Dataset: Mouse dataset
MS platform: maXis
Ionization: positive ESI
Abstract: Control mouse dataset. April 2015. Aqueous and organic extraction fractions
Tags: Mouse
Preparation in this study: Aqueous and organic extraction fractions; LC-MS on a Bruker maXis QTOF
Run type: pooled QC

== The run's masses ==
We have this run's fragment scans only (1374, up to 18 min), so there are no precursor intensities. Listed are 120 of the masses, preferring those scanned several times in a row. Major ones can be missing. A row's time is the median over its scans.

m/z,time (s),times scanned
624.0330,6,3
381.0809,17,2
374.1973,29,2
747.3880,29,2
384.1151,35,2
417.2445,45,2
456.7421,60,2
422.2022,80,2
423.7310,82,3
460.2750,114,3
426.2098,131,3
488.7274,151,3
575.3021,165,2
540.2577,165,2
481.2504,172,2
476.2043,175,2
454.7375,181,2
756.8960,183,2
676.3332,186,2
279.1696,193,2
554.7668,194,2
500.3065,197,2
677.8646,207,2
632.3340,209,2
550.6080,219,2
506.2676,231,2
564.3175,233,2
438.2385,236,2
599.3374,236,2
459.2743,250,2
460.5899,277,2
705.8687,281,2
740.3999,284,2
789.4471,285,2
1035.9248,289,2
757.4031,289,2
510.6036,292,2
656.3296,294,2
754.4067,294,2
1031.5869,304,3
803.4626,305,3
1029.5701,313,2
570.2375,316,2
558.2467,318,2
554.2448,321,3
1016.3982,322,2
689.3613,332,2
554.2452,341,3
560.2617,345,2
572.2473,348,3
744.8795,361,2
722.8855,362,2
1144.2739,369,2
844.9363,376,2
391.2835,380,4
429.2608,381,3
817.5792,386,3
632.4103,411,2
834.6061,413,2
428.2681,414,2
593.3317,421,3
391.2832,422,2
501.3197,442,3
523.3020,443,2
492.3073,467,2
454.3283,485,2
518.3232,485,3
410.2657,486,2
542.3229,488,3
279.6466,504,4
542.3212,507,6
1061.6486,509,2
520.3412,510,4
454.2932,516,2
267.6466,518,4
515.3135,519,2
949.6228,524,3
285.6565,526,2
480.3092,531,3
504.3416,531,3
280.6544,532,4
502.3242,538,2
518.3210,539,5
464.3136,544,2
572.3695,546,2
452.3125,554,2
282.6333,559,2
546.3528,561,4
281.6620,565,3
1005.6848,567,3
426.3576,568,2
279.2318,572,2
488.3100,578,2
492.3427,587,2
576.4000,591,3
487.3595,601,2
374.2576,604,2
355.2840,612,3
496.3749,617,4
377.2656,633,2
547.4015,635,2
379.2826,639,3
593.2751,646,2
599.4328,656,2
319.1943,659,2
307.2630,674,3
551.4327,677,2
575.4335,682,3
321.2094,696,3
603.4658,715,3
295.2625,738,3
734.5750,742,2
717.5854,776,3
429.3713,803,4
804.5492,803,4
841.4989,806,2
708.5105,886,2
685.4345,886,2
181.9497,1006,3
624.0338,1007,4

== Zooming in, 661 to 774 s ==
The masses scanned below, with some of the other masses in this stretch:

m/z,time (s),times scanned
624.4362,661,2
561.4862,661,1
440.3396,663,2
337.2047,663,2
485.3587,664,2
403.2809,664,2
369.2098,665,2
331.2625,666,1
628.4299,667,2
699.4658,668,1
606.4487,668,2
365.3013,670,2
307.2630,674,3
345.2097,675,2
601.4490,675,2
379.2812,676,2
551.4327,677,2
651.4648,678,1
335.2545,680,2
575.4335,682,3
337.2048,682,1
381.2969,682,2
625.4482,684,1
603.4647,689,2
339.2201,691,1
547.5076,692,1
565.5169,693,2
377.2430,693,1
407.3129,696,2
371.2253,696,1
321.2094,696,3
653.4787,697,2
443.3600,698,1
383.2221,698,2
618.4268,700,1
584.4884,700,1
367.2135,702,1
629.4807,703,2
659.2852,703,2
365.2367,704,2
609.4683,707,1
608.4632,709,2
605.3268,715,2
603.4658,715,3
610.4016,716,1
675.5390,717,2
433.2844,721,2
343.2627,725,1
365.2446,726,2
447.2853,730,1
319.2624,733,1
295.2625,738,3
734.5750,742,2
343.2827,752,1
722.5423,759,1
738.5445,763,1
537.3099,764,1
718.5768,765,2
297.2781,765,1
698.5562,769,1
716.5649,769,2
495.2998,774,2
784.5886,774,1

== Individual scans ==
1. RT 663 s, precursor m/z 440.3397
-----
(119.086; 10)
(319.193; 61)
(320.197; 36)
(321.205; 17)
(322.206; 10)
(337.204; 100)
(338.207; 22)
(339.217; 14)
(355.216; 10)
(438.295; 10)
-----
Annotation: By mass alone: 119.086 C9H11+.

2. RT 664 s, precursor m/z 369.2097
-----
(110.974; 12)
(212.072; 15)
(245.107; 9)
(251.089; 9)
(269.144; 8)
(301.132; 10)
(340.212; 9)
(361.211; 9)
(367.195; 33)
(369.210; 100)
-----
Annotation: Not annotated.

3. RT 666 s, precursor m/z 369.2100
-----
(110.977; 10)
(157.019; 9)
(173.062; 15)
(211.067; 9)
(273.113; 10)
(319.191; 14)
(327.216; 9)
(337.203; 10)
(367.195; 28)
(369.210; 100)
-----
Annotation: Unassigned.

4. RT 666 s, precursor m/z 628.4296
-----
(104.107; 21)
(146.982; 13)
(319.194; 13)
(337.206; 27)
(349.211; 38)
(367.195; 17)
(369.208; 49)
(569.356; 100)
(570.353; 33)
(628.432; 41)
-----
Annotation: Best ion formula, uncertain: C32H64NNaO7P+.
Annotated peaks:
  m/z 628.432 C32H64NNaO7P+ precursor
  m/z 570.353 C28H54NNaO7P+ loss of C4H10
  m/z 569.356 C29H55NaO7P+ loss of C3H9N
  m/z 146.982 C2H5NaO4P+
  m/z 104.107 C5H14NO+

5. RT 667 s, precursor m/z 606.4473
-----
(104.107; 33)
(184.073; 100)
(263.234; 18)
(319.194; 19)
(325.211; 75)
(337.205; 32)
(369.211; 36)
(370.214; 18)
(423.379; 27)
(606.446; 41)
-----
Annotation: [M+H]+ of LPC 24:1, C32H64NO7P (rule-based lipid annotation).
Annotated peaks:
  m/z 606.446 C32H65NO7P+ precursor
  m/z 184.073 C5H15NO4P+
  m/z 104.107 C5H14NO+

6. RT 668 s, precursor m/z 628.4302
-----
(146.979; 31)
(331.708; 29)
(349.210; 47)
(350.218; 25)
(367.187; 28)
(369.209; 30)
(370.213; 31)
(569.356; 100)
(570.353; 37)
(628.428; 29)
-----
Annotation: Elutes with scan 5, and the two masses fit one molecule, C32H64NO7P, as [M+H]+ there and [M+Na]+ here. That would make the ion C32H64NNaO7P+.

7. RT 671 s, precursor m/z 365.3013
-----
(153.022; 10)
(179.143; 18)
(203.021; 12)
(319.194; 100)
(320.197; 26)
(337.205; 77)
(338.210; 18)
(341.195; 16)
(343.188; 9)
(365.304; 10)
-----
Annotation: No confident match or formula.

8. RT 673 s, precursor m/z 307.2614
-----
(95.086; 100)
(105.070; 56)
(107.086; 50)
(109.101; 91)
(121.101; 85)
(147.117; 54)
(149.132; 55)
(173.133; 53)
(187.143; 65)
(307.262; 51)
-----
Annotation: A weak lead: FA 20:3, C20H34O2, [M+H]+.
Annotated peaks:
  m/z 307.262 C20H35O2+ precursor
  m/z 149.132 C11H17+ loss of C9H18O2
  m/z 147.117 C11H15+ loss of C9H20O2
  m/z 121.101 C9H13+ loss of C11H22O2
  m/z 109.101 C8H13+ loss of C12H22O2
  m/z 107.086 C8H11+
  m/z 105.070 C8H9+
  m/z 95.086 C7H11+

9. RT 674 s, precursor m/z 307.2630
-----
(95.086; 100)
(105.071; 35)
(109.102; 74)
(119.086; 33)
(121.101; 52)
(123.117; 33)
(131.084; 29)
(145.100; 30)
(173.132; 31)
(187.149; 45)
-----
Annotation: A weak lead: FA 20:3, C20H34O2, [M+H]+.
Annotated peaks:
  m/z 145.100 C11H13+
  m/z 131.084 C10H11+
  m/z 123.117 C9H15+ loss of C11H20O2
  m/z 121.101 C9H13+ loss of C11H22O2
  m/z 119.086 C9H11+ loss of C11H24O2
  m/z 109.102 C8H13+ loss of C12H22O2
  m/z 95.086 C7H11+

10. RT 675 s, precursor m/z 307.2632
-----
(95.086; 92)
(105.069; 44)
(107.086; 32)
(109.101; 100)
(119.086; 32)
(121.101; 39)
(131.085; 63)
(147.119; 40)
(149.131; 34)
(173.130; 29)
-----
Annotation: C20H35O2+; most likely C20H34O2 as [M+H]+. No structure assigned. A better scan would help confirm this.
Annotated peaks:
  m/z 149.131 C11H17+ loss of C9H18O2
  m/z 131.085 C10H11+
  m/z 121.101 C9H13+ loss of C11H22O2
  m/z 119.086 C9H11+ loss of C11H24O2
  m/z 109.101 C8H13+ loss of C12H22O2
  m/z 107.086 C8H11+
  m/z 105.069 C8H9+
  m/z 95.086 C7H11+

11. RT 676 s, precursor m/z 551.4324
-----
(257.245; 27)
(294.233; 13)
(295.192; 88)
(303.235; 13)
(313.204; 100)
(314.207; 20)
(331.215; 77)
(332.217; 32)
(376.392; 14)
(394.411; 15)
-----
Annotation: No annotation.

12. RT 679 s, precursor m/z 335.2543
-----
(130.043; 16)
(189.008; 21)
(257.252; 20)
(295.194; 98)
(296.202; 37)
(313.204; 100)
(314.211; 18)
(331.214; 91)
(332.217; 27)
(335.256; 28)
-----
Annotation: Not annotated.

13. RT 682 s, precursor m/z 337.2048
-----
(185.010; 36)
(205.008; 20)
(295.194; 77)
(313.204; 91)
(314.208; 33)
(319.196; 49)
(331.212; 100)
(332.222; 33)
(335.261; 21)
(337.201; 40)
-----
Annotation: Losses from the precursor: H2O to 319.196, C2H2O to 295.194.

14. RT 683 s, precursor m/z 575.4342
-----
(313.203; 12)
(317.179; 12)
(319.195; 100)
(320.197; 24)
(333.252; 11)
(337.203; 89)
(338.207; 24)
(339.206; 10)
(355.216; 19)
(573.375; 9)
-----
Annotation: Unassigned.

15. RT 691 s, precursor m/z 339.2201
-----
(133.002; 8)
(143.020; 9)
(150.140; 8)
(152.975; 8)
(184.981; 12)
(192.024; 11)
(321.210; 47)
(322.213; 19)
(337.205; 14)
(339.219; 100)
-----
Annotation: Losses from the precursor: H2O to 321.210.

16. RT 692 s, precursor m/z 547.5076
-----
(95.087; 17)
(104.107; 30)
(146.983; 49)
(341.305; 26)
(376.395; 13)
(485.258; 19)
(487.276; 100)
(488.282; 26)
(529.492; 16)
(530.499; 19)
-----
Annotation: The ion is C36H67O3+. This ion alone may not settle the call. Some main peaks are unassigned, so the spectrum may be mixed.

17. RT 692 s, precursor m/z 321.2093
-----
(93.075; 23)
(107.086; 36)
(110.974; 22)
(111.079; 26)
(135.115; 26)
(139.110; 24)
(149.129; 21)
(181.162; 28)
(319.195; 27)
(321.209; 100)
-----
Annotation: By mass alone: 107.086 C8H11+.

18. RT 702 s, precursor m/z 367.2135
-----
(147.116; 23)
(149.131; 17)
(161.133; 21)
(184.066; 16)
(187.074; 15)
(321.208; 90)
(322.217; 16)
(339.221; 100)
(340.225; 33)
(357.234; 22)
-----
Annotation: Losses from the precursor: CO to 339.221, CH2O2 to 321.208. By mass alone: 161.133 C12H17+.

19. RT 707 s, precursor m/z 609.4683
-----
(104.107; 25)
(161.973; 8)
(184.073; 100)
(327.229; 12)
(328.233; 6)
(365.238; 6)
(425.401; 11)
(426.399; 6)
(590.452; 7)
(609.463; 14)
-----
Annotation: Likely the lipid LPC 24:0 (C32H66NO7P, [M+H]+). The selected precursor is its M+1 isotope peak.

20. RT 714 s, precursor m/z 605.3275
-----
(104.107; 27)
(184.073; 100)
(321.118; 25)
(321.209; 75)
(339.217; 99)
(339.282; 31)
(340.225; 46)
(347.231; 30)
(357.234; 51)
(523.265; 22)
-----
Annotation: By mass alone: 104.107 C5H14NO+.

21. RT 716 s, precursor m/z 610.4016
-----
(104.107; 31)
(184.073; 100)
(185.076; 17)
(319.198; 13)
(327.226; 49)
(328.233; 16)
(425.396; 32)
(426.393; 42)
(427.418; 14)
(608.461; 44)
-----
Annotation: Best ion formula, uncertain: C30H61NO9P+. A better scan would help confirm this.
Annotated peaks:
  m/z 427.418 C27H55O3+ loss of C3H6NO6P
  m/z 426.393 C26H52NO3+ loss of C4H9O6P
  m/z 425.396 C27H53O3+ loss of C3H8NO6P
  m/z 184.073 C5H15NO4P+
  m/z 104.107 C5H14NO+

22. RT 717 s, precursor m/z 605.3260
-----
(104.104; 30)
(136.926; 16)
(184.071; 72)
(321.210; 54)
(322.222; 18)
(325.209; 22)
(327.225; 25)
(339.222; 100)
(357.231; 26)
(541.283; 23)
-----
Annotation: Unknown.

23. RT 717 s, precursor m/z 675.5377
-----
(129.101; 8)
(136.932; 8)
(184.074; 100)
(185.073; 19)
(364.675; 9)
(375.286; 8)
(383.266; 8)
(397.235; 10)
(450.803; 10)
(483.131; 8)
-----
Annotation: Likely the lipid SM 32:1;O2 (C37H75N2O6P, [M+H]+).
Annotated peaks:
  m/z 383.266 C17H40N2O5P+
  m/z 184.074 C5H15NO4P+

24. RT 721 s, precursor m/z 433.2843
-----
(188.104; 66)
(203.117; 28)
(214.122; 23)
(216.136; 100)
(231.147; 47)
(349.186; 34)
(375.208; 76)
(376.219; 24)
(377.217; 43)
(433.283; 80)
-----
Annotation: Best ion formula, uncertain: C28H37N2O2+. A better scan would help confirm this. Some main peaks are unassigned, so the spectrum may be mixed.

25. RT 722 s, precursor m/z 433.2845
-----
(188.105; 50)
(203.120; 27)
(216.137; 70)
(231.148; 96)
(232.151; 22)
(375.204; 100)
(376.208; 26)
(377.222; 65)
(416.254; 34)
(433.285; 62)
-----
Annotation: [M+H]+ of C28H36N2O2; best candidate, uncertain: CCOc1ccc2c(c1)C(C)=CC(C)(C)N2c1cc(OCC)cc2c1NC(C)(C)C=C2C.
Ranked candidates for C28H36N2O2 [M+H]+:
  CCOc1ccc2c(c1)C(C)=CC(C)(C)N2c1cc(OCC)cc2c1NC(C)(C)C=C2C (0.70)
  none of these (0.30)
Annotated peaks:
  m/z 433.285 C28H37N2O2+ precursor
  m/z 377.222 C24H29N2O2+ loss of C4H8
  m/z 375.204 C24H27N2O2+ loss of C4H10
  m/z 231.148 C14H19N2O+
  m/z 216.137 C14H18NO+

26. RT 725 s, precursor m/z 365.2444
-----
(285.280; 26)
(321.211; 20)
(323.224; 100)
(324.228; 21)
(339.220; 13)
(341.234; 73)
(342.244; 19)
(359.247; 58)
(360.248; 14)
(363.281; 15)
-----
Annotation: The ion is C23H34NaO2+. This ion alone may not settle the call. Some main peaks are unassigned, so the spectrum may be mixed.

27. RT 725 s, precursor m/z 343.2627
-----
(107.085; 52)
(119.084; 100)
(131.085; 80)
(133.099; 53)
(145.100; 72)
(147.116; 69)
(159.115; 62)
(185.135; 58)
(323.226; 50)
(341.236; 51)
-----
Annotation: A weak lead: FA 22:6 methyl ester, C23H34O2, [M+H]+.
Annotated peaks:
  m/z 159.115 C12H15+ loss of C11H20O2
  m/z 147.116 C11H15+ loss of C12H20O2
  m/z 131.085 C10H11+
  m/z 119.084 C9H11+
  m/z 107.085 C8H11+

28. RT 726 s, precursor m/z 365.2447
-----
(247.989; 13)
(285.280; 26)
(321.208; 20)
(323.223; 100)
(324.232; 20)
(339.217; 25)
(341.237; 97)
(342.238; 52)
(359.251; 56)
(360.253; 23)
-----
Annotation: Elutes with scan 27, and the two masses fit one molecule, C23H34O2, as [M+H]+ there and [M+Na]+ here. So this ion is probably C23H34NaO2+.

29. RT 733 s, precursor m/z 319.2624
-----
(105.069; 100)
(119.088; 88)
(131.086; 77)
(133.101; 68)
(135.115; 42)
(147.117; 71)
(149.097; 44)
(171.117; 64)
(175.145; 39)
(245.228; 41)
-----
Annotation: A weak lead: FA 20:4 methyl ester, C21H34O2, [M+H]+.
Annotated peaks:
  m/z 245.228 C18H29+ loss of C3H6O2
  m/z 171.117 C13H15+
  m/z 149.097 C10H13O+ loss of C11H22O
  m/z 147.117 C11H15+ loss of C10H20O2
  m/z 133.101 C10H13+ loss of C11H22O2
  m/z 131.086 C10H11+ loss of C11H24O2
  m/z 105.069 C8H9+

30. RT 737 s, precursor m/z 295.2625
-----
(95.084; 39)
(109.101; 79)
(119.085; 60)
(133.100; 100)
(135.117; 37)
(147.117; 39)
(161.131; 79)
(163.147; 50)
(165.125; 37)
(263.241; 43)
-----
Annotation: C19H35O2+; most likely C19H34O2 as [M+H]+. No structure assigned. Likely class: Fatty Acyls.
Annotated peaks:
  m/z 163.147 C12H19+ loss of C7H16O2
  m/z 147.117 C11H15+
  m/z 135.117 C10H15+ loss of C9H20O2
  m/z 133.100 C10H13+
  m/z 119.085 C9H11+
  m/z 109.101 C8H13+ loss of C11H22O2
  m/z 95.084 C7H11+

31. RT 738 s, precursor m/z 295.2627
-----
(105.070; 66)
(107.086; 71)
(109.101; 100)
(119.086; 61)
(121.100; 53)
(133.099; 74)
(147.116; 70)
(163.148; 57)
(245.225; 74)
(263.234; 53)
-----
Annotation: The ion is C19H35O2+. Likely class: Fatty Acyls.
Annotated peaks:
  m/z 245.225 C18H29+
  m/z 163.148 C12H19+ loss of C7H16O2
  m/z 147.116 C11H15+
  m/z 121.100 C9H13+ loss of C10H22O2
  m/z 119.086 C9H11+
  m/z 109.101 C8H13+ loss of C11H22O2
  m/z 107.086 C8H11+ loss of C11H24O2
  m/z 105.070 C8H9+

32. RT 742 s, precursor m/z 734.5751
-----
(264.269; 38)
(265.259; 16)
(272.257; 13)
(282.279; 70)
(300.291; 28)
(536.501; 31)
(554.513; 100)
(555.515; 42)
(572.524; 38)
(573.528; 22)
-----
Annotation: C40H80NO10+; most likely C40H79NO10 as [M+H]+. No structure assigned.
Annotated peaks:
  m/z 573.528 C38H69O3+
  m/z 572.524 C34H70NO5+ loss of C6H10O5
  m/z 554.513 C34H68NO4+ loss of C6H12O6
  m/z 536.501 C34H66NO3+ loss of C6H14O7
  m/z 300.291 C18H38NO2+
  m/z 282.279 C18H36NO+
  m/z 272.257 C16H34NO2+
  m/z 264.269 C18H34N+

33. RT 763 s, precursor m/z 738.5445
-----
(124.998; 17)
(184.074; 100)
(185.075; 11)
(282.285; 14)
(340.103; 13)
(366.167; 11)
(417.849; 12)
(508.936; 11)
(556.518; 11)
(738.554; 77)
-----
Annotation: Lipid: PC O-34:5 (C42H76NO7P, [M+H]+). Sum composition; the individual chains are not resolved.
Annotated peaks:
  m/z 366.167 C15H29NO7P+
  m/z 184.074 C5H15NO4P+

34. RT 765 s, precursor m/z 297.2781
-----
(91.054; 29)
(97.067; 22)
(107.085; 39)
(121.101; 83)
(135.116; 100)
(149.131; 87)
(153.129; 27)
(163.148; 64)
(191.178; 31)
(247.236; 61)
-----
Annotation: By mass alone: 91.054 C7H7+.

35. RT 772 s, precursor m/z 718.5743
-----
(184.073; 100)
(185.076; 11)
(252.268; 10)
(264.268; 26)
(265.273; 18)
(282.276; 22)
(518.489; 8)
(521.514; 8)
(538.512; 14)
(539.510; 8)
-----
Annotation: Level 3: PC O-32:1 | C40H80NO7P | [M+H]+.
Annotated peaks:
  m/z 264.268 C18H34N+
  m/z 252.268 C17H34N+
  m/z 184.073 C5H15NO4P+

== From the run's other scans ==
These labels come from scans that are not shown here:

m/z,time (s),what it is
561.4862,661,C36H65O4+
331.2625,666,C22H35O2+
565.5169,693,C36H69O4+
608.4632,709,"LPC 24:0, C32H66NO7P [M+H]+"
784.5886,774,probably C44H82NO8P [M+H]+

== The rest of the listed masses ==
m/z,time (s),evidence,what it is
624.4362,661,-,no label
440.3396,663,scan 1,no label
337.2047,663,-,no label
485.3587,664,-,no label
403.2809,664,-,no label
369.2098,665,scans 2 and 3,no label
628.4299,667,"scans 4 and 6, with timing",probably [M+Na]+ of the molecule that gives 606.4487 (LPC 24:1)
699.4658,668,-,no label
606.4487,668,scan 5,"LPC 24:1, C32H64NO7P [M+H]+"
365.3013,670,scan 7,no label
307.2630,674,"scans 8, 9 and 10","tentatively FA 20:3, C20H34O2 [M+H]+"
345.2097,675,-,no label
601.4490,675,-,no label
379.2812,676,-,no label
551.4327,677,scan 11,no label
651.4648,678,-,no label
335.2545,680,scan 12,no label
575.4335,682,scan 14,no label
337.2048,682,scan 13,no label
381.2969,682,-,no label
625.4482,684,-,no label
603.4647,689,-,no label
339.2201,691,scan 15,no label
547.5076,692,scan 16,probably C36H67O3+ (the spectrum may be mixed)
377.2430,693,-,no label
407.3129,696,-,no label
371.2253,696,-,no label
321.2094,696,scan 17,no label
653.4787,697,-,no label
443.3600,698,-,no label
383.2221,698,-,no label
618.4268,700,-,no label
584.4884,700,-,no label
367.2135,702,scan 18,no label
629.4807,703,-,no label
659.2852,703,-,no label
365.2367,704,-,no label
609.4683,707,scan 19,perhaps an isotope peak of C32H67NO7P+
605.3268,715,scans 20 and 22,no label
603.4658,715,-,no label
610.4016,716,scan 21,tentatively C30H61NO9P+
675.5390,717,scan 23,"likely SM 32:1;O2, C37H75N2O6P [M+H]+"
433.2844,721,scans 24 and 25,"tentatively CCOc1ccc2c(c1)C(C)=CC(C)(C)N2c1cc(OCC)cc2c1NC(C)(C)C=C2C, C28H36N2O2 [M+H]+, usually a lab contaminant"
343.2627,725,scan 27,"tentatively FA 22:6 methyl ester, C23H34O2 [M+H]+"
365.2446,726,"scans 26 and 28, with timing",probably [M+Na]+ of the molecule that gives 343.2627 (tentatively FA 22:6 methyl ester)
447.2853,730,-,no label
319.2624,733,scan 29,"tentatively FA 20:4 methyl ester, C21H34O2 [M+H]+"
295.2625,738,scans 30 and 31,probably C19H34O2 [M+H]+
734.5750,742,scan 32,probably C40H79NO10 [M+H]+
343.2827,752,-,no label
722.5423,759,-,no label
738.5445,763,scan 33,"PC O-34:5, C42H76NO7P [M+H]+"
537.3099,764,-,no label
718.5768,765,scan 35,"PC O-32:1, C40H80NO7P [M+H]+"
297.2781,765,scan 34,no label
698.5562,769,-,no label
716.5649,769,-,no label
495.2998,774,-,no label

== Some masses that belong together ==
- At 668 s, 2 masses probably come from one molecule, LPC 24:1 (C32H64NO7P): 606.4487 [M+H]+ and 628.4299 [M+Na]+.
- At 725 s, 2 masses probably come from one molecule, tentatively FA 22:6 methyl ester (C23H34O2): 343.2627 [M+H]+ and 365.2446 [M+Na]+.